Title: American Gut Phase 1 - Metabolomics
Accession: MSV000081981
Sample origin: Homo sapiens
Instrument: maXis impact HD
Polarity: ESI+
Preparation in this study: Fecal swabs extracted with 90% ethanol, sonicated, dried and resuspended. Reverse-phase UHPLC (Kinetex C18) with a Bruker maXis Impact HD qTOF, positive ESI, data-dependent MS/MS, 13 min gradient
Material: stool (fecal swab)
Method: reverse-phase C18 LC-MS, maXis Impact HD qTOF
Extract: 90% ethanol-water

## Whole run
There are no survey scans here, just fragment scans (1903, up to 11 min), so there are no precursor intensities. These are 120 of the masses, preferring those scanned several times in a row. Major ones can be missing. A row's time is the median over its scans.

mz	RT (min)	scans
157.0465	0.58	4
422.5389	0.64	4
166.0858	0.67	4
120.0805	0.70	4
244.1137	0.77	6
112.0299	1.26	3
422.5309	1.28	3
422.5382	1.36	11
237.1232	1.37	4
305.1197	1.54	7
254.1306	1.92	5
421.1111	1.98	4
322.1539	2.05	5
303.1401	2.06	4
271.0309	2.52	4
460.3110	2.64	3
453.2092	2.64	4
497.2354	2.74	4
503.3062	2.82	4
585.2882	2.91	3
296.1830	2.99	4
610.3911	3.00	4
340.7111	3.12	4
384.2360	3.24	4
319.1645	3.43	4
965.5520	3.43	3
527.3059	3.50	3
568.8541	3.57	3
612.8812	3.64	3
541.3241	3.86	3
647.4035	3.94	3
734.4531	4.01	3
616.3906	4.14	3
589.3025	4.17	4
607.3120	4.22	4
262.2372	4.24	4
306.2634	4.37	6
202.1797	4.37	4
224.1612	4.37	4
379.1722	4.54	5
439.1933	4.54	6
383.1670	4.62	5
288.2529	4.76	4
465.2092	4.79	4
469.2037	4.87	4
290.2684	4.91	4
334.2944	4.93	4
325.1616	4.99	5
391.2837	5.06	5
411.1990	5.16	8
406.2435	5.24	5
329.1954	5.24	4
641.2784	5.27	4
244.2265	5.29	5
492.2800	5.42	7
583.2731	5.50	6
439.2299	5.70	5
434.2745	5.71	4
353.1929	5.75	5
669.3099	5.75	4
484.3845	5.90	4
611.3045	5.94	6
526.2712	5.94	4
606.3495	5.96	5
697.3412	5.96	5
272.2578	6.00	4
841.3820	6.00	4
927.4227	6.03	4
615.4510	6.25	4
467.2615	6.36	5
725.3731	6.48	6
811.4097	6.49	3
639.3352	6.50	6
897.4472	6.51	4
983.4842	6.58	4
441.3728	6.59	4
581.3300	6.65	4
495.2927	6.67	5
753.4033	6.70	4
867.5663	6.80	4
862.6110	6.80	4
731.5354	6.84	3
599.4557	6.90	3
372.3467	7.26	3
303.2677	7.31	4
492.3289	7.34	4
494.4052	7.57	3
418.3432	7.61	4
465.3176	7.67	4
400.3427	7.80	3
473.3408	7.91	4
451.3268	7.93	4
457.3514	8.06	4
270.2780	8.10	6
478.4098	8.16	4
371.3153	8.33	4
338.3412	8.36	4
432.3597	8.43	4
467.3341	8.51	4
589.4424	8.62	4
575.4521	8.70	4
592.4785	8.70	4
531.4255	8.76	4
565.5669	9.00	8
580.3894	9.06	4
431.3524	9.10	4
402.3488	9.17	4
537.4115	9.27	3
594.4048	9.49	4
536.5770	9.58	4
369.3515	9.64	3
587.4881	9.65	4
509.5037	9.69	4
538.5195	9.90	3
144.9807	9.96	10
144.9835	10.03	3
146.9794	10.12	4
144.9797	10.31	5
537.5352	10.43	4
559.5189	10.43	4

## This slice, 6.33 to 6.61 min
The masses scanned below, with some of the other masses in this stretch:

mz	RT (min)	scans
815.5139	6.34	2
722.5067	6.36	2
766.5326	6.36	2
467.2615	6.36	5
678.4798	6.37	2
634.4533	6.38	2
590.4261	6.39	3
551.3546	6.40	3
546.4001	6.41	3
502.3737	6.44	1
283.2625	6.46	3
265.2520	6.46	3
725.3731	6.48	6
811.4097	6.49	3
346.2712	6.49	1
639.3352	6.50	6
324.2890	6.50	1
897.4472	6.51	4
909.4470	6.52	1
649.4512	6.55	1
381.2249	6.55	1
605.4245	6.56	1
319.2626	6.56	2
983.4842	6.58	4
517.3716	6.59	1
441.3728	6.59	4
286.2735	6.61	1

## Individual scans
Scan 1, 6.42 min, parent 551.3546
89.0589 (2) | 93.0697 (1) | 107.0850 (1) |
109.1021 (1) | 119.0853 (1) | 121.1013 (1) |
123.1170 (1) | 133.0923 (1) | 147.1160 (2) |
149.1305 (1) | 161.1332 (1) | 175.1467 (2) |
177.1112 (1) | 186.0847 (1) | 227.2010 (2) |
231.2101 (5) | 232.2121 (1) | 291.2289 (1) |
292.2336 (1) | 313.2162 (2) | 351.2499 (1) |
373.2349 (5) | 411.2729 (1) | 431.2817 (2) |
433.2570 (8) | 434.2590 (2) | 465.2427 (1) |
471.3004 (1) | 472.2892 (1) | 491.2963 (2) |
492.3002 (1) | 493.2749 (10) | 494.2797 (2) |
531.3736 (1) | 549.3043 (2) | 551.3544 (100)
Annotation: Tentative composition C31H51O8+. This scan alone may not settle the call.
Peak assignments:
- m/z 551.3544 C31H51O8+ precursor
- m/z 491.2963 C28H43O7+
- m/z 433.2570 C25H37O6+
- m/z 411.2729 C23H39O6+
- m/z 373.2349 C23H33O4+
- m/z 313.2162 C21H29O2+
- m/z 231.2101 C17H27+
- m/z 227.2010 C14H27O2+
- m/z 175.1467 C13H19+
- m/z 147.1160 C11H15+
- m/z 123.1170 C9H15+
- m/z 121.1013 C9H13+
- m/z 119.0853 C9H11+
- m/z 107.0850 C8H11+
- m/z 93.0697 C7H9+

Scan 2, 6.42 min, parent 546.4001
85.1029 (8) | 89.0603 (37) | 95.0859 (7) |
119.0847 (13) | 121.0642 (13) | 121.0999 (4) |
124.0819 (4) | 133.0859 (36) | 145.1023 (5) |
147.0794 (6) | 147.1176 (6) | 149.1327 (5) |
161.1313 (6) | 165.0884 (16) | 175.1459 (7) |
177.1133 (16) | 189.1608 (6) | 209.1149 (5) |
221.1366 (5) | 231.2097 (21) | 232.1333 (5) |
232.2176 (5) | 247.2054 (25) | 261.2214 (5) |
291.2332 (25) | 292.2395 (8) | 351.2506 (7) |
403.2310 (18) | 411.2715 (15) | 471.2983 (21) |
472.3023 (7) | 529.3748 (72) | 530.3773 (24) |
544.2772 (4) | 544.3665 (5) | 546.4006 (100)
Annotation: Tentative composition C29H56NO8+.
Peak assignments:
- m/z 546.4006 C29H56NO8+ precursor
- m/z 529.3748 C29H53O8+
- m/z 403.2310 C20H35O8+
- m/z 261.2214 C18H29O+
- m/z 247.2054 C17H27O+
- m/z 232.1333 C14H18NO2+
- m/z 231.2097 C17H27+
- m/z 161.1313 C12H17+
- m/z 149.1327 C11H17+
- m/z 147.0794 C10H11O+
- m/z 121.0999 C9H13+
- m/z 121.0642 C8H9O+
- m/z 119.0847 C9H11+
- m/z 95.0859 C7H11+

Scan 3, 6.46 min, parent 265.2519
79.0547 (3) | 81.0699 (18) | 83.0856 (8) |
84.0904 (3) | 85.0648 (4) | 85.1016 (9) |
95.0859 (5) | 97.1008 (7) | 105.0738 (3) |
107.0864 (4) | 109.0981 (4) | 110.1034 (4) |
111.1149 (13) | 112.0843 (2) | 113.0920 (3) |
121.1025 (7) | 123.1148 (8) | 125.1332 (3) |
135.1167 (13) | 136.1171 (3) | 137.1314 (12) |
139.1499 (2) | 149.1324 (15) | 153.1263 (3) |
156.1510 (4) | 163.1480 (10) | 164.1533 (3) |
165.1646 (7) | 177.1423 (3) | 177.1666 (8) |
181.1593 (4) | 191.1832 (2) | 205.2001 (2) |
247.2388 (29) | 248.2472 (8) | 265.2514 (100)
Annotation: Composition C18H33O+; not identified further.
Peak assignments:
- m/z 265.2514 C18H33O+ precursor
- m/z 181.1593 C12H21O+
- m/z 163.1480 C12H19+
- m/z 153.1263 C10H17O+
- m/z 149.1324 C11H17+
- m/z 137.1314 C10H17+
- m/z 135.1167 C10H15+
- m/z 125.1332 C9H17+
- m/z 97.1008 C7H13+
- m/z 95.0859 C7H11+
- m/z 85.1016 C6H13+
- m/z 85.0648 C5H9O+
- m/z 83.0856 C6H11+
- m/z 81.0699 C6H9+
- m/z 79.0547 C6H7+

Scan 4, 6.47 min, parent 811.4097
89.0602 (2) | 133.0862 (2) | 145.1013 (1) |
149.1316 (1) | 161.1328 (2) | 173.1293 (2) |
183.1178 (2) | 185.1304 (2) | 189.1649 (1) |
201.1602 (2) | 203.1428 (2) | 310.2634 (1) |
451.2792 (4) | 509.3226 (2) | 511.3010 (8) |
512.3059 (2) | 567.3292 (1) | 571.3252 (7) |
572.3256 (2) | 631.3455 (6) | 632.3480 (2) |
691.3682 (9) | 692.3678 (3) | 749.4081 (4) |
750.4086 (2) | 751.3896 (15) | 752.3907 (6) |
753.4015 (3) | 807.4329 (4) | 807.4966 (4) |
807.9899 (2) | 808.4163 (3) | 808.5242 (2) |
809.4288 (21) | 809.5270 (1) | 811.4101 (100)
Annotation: Tentative composition C41H63O16+. This scan alone may not settle the call.
Structure candidates for C41H62O16 [M+H]+, most likely first:
- CCOCC1C2(C)CCC3C(C)(C(OC(C)=O)C(OC(C)=O)C4(C)C3(O)CC(C)C3OC34C(=O)OC)C2C(OC(C)=O)C(OC(C)=O)C1(COC)C(C)OC(C)=O, p=0.05
- CCOCC1(C(C)OC(C)=O)C(OC(C)=O)C(OC(C)=O)C2C(C)(CCC3C2(C)C(OC(C)=O)C(OC(C)=O)C2(C)C3(O)CC(C)C3OC32C(=O)OC)C1COC, p=0.05
- something else, p=0.90
Peak assignments:
- m/z 811.4101 C41H63O16+ precursor
- m/z 753.4015 C39H61O14+
- m/z 751.3896 C39H59O14+
- m/z 749.4081 C40H61O13+
- m/z 691.3682 C37H55O12+
- m/z 631.3455 C35H51O10+
- m/z 571.3252 C33H47O8+
- m/z 567.3292 C34H47O7+
- m/z 511.3010 C31H43O6+
- m/z 509.3226 C32H45O5+
- m/z 203.1428 C14H19O+
- m/z 161.1328 C12H17+
- m/z 149.1316 C11H17+
- m/z 145.1013 C11H13+
- m/z 133.0862 C6H13O3+
- m/z 89.0602 C4H9O2+

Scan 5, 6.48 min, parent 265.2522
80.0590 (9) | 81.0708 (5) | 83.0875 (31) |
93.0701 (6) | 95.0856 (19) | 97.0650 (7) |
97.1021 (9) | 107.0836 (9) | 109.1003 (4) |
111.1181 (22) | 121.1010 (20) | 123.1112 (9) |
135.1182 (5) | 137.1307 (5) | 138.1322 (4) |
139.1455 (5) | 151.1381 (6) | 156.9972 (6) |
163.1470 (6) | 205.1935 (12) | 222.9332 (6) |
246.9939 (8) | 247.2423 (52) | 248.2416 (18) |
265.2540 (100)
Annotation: Losses from the precursor: H2O to 247.2423. By mass alone: 163.1470 C12H19+, 121.1010 C9H13+, 109.1003 C8H13+, 97.0650 C6H9O+, 95.0856 C7H11+, 93.0701 C7H9+. Formula: undetermined. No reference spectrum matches.

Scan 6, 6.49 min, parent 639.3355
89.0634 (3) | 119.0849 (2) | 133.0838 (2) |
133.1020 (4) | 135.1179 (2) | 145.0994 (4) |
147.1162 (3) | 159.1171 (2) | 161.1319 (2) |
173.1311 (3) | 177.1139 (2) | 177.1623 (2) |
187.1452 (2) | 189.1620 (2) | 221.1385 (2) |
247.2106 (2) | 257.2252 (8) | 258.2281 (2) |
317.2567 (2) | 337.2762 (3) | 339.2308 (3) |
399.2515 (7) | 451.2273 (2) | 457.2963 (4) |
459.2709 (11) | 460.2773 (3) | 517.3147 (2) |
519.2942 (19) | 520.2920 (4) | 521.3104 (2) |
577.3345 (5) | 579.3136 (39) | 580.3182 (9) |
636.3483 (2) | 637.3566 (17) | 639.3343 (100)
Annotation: Tentative composition C31H52NaO12+. This scan alone may not settle the call.
Peak assignments:
- m/z 639.3343 C31H52NaO12+ precursor
- m/z 579.3136 C29H48NaO10+
- m/z 577.3345 C30H50NaO9+
- m/z 459.2709 C25H40NaO6+
- m/z 457.2963 C28H41O5+
- m/z 451.2273 C22H36NaO8+
- m/z 399.2515 C23H36NaO4+
- m/z 339.2308 C23H31O2+
- m/z 257.2252 C19H29+
- m/z 221.1385 C10H21O5+
- m/z 177.1623 C13H21+
- m/z 173.1311 C13H17+
- m/z 161.1319 C12H17+
- m/z 159.1171 C12H15+
- m/z 147.1162 C11H15+
- m/z 119.0849 C9H11+

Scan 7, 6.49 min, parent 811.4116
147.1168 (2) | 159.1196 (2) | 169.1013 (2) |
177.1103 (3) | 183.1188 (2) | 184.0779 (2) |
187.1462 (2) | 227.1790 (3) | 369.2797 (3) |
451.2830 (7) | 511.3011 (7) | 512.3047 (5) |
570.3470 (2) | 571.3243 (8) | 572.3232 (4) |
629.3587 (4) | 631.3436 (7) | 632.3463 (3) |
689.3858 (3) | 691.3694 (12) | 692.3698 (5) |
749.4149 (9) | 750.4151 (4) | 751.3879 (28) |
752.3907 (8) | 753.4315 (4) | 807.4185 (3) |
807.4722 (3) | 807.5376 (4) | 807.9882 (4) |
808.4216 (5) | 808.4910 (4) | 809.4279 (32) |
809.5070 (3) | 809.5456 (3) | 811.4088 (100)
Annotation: Tentative composition C41H63O16+. This scan alone may not settle the call.

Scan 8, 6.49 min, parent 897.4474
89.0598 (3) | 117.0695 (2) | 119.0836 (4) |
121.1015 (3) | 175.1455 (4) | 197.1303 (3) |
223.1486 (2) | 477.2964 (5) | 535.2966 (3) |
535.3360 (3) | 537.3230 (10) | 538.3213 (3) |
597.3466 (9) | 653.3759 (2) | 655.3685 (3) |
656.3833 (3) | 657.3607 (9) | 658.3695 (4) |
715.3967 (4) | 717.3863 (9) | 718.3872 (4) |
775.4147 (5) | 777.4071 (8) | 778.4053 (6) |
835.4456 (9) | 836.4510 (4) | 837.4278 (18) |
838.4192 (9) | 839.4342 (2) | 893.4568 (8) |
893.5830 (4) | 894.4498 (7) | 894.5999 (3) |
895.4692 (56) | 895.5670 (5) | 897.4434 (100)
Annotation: Tentative composition C43H70NaO18+. This scan alone may not settle the call.

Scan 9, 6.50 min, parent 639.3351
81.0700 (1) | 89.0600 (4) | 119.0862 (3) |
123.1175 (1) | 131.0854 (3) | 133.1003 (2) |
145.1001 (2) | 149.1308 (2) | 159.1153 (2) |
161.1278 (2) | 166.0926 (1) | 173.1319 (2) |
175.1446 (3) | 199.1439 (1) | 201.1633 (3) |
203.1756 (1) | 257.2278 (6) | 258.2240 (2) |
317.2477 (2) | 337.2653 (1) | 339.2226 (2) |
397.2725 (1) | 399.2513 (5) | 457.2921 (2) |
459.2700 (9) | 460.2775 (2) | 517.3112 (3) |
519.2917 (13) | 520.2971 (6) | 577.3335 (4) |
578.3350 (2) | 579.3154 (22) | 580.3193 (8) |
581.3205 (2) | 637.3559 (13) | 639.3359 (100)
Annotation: Tentative composition C31H52NaO12+. This scan alone may not settle the call.
Peak assignments:
- m/z 639.3359 C31H52NaO12+ precursor
- m/z 577.3335 C30H50NaO9+
- m/z 517.3112 C28H46NaO7+
- m/z 459.2700 C25H40NaO6+
- m/z 399.2513 C23H36NaO4+
- m/z 397.2725 C24H38NaO3+
- m/z 317.2477 C21H33O2+
- m/z 201.1633 C15H21+
- m/z 173.1319 C13H17+
- m/z 145.1001 C11H13+
- m/z 133.1003 C10H13+
- m/z 131.0854 C10H11+
- m/z 123.1175 C9H15+
- m/z 119.0862 C9H11+
- m/z 89.0600 C4H9O2+
- m/z 81.0700 C6H9+

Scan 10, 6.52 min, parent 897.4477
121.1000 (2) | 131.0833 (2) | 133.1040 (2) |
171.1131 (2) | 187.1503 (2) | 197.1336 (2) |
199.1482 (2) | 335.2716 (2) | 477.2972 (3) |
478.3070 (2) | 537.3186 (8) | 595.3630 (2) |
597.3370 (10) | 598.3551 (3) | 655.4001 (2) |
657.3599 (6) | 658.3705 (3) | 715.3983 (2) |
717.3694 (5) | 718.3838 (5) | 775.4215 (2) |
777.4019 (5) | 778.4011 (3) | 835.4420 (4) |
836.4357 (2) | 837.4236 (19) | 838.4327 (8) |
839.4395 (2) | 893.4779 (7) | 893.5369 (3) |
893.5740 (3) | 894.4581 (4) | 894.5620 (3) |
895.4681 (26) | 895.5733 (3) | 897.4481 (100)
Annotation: Tentative composition C43H70NaO18+. This scan alone may not settle the call.
Peak assignments:
- m/z 897.4481 C43H70NaO18+ precursor
- m/z 835.4420 C42H68NaO15+
- m/z 778.4011 C37H62O17+•
- m/z 718.3838 C37H59NaO12+•
- m/z 715.3983 C38H60NaO11+
- m/z 658.3705 C35H55NaO10+•
- m/z 657.3599 C35H54NaO10+
- m/z 597.3370 C33H50NaO8+
- m/z 595.3630 C27H56NaO12+
- m/z 537.3186 C31H46NaO6+
- m/z 199.1482 C15H19+
- m/z 121.1000 C9H13+

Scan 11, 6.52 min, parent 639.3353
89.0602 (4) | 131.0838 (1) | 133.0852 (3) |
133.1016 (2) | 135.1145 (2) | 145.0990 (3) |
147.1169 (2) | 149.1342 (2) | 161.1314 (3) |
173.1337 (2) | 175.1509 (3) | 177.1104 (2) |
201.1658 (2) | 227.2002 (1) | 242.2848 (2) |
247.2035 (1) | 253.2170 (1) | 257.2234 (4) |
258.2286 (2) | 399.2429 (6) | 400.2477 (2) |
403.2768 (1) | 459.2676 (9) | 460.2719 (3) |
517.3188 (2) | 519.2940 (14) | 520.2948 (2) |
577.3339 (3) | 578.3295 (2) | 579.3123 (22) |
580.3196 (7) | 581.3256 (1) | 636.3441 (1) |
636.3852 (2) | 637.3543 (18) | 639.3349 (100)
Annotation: Tentative composition C31H52NaO12+. This scan alone may not settle the call.
Peak assignments:
- m/z 639.3349 C31H52NaO12+ precursor
- m/z 579.3123 C29H48NaO10+
- m/z 577.3339 C30H50NaO9+
- m/z 517.3188 C23H49O12+
- m/z 253.2170 C16H29O2+
- m/z 227.2002 C14H27O2+
- m/z 161.1314 C12H17+
- m/z 147.1169 C11H15+
- m/z 133.1016 C10H13+
- m/z 133.0852 C6H13O3+
- m/z 89.0602 C4H9O2+

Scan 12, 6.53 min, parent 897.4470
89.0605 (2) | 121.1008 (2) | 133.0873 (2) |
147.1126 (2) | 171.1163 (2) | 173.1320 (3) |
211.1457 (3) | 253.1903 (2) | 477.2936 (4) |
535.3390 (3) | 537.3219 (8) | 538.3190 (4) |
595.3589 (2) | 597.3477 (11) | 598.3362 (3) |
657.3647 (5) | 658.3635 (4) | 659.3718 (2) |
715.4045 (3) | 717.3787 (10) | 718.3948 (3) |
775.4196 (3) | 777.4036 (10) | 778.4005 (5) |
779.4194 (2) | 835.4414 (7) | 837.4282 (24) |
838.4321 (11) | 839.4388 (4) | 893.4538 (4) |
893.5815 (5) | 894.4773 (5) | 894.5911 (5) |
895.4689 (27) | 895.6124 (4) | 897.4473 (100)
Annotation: Tentative composition C43H70NaO18+. This scan alone may not settle the call.
Peak assignments:
- m/z 897.4473 C43H70NaO18+ precursor
- m/z 837.4282 C43H65O16+
- m/z 835.4414 C42H68NaO15+
- m/z 778.4005 C37H62O17+•
- m/z 717.3787 C37H58NaO12+
- m/z 659.3718 C35H56NaO10+
- m/z 658.3635 C35H55NaO10+•
- m/z 598.3362 C31H50O11+•
- m/z 595.3589 C34H52NaO7+
- m/z 537.3219 C24H50NaO11+
- m/z 535.3390 C32H48NaO5+
- m/z 477.2936 C29H42NaO4+
- m/z 173.1320 C13H17+
- m/z 171.1163 C13H15+
- m/z 121.1008 C9H13+
- m/z 89.0605 C4H9O2+

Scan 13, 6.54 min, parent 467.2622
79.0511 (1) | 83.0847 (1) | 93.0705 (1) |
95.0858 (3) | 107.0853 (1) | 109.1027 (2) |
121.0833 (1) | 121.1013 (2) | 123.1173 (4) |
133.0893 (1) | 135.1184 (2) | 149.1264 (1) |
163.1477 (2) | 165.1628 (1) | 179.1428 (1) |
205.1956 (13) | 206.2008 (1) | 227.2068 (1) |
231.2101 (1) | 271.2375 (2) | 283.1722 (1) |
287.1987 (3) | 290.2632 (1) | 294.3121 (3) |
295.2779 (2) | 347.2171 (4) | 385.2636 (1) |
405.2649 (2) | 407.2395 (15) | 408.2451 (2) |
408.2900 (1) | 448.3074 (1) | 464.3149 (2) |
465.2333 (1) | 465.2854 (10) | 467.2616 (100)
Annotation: Tentative composition C23H40NaO8+.
Peak assignments:
- m/z 467.2616 C23H40NaO8+ precursor
- m/z 407.2395 C21H36NaO6+
- m/z 347.2171 C19H32NaO4+
- m/z 287.1987 C17H28NaO2+
- m/z 231.2101 C17H27+
- m/z 205.1956 C15H25+
- m/z 179.1428 C12H19O+
- m/z 165.1628 C12H21+
- m/z 163.1477 C12H19+
- m/z 123.1173 C9H15+
- m/z 121.1013 C9H13+
- m/z 107.0853 C8H11+
- m/z 95.0858 C7H11+
- m/z 93.0705 C7H9+
- m/z 83.0847 C6H11+

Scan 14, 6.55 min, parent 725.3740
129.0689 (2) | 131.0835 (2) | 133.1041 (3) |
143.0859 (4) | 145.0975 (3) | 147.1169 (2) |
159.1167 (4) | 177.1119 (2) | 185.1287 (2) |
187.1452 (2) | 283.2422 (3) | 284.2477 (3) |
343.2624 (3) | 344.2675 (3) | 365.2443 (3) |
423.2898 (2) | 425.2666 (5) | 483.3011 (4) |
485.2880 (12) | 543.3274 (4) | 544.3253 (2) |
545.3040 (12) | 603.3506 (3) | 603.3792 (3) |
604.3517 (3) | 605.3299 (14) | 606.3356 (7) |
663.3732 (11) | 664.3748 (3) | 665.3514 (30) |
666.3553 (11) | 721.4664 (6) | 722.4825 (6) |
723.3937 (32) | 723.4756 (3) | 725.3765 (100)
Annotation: Losses from the precursor: C2H4O2 to 665.3514. By mass alone: 159.1167 C12H15+, 147.1169 C11H15+, 143.0859 C11H11+, 129.0689 C10H9+. Formula: undetermined. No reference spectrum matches.

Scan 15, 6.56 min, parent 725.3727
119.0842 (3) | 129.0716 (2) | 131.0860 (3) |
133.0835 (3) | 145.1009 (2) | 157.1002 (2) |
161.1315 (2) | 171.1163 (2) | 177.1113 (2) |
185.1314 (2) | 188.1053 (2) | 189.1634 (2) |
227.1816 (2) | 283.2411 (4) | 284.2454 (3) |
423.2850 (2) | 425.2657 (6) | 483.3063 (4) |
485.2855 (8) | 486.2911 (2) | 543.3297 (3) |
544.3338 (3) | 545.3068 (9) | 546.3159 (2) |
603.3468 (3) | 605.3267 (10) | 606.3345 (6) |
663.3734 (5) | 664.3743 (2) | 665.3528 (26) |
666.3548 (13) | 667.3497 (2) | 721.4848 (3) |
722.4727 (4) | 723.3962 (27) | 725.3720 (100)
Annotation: Tentative composition C35H58NaO14+. This scan alone may not settle the call.
Peak assignments:
- m/z 725.3720 C35H58NaO14+ precursor
- m/z 663.3734 C34H56NaO11+
- m/z 606.3345 C31H51NaO10+•
- m/z 605.3267 C31H50NaO10+
- m/z 603.3468 C32H52NaO9+
- m/z 545.3068 C29H46NaO8+
- m/z 485.2855 C27H42NaO6+
- m/z 483.3063 C28H44NaO5+
- m/z 425.2657 C25H38NaO4+
- m/z 423.2850 C26H40NaO3+
- m/z 283.2411 C21H31+
- m/z 189.1634 C14H21+
- m/z 185.1314 C14H17+
- m/z 177.1113 C8H17O4+
- m/z 171.1163 C13H15+
- m/z 161.1315 C12H17+
- m/z 157.1002 C12H13+
- m/z 145.1009 C11H13+
- m/z 131.0860 C10H11+
- m/z 119.0842 C9H11+

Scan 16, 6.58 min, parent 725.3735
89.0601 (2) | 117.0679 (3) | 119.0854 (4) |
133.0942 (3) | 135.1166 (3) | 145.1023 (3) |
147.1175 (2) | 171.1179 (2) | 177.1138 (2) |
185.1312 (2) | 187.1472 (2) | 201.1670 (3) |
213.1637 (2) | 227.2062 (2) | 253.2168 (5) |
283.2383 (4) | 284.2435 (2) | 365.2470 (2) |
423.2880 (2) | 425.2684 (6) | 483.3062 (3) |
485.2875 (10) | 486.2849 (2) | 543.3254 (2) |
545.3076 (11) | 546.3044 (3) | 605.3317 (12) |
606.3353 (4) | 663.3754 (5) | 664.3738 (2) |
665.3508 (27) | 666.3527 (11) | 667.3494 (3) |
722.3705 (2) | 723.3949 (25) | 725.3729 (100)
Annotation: Tentative composition C35H58NaO14+. This scan alone may not settle the call.
Peak assignments:
- m/z 725.3729 C35H58NaO14+ precursor
- m/z 546.3044 C27H46O11+•
- m/z 545.3076 C29H46NaO8+
- m/z 543.3254 C30H48NaO7+
- m/z 485.2875 C27H42NaO6+
- m/z 483.3062 C28H44NaO5+
- m/z 423.2880 C26H40NaO3+
- m/z 365.2470 C25H33O2+
- m/z 253.2168 C16H29O2+
- m/z 213.1637 C16H21+
- m/z 187.1472 C14H19+
- m/z 185.1312 C14H17+
- m/z 135.1166 C10H15+
- m/z 119.0854 C9H11+
- m/z 89.0601 C4H9O2+

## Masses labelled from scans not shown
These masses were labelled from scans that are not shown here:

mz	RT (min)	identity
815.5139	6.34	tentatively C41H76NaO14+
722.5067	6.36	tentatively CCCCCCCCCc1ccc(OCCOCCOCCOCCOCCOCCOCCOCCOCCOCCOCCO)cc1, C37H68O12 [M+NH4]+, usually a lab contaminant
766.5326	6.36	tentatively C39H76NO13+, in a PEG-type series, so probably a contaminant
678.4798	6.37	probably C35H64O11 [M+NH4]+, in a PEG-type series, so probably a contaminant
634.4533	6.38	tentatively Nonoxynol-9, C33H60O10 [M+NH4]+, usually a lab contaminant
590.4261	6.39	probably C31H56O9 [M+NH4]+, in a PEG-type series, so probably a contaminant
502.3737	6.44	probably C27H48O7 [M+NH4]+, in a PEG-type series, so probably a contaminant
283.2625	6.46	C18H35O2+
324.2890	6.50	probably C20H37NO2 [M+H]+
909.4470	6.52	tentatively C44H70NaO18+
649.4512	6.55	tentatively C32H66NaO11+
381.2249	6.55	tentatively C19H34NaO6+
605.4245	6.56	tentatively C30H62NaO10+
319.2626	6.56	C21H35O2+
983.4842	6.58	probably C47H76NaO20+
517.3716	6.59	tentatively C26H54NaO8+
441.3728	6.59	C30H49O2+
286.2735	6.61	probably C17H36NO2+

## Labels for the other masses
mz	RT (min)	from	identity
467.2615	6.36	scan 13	tentatively C23H40NaO8+
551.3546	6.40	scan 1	tentatively C31H51O8+
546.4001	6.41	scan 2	tentatively C29H56NO8+, in a PEG-type series, so probably a contaminant
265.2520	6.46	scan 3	C18H33O+
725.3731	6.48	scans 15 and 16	tentatively C35H58NaO14+
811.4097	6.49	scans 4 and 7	tentatively C41H63O16+
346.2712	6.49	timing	probably [M+Na]+ of the molecule that gives 324.2890 (C20H37NO2)
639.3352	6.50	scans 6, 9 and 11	tentatively C31H52NaO12+
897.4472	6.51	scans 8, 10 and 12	tentatively C43H70NaO18+

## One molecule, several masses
- At 6.50 min, 2 masses probably come from one molecule, C20H37NO2: 324.2890 [M+H]+ and 346.2712 [M+Na]+.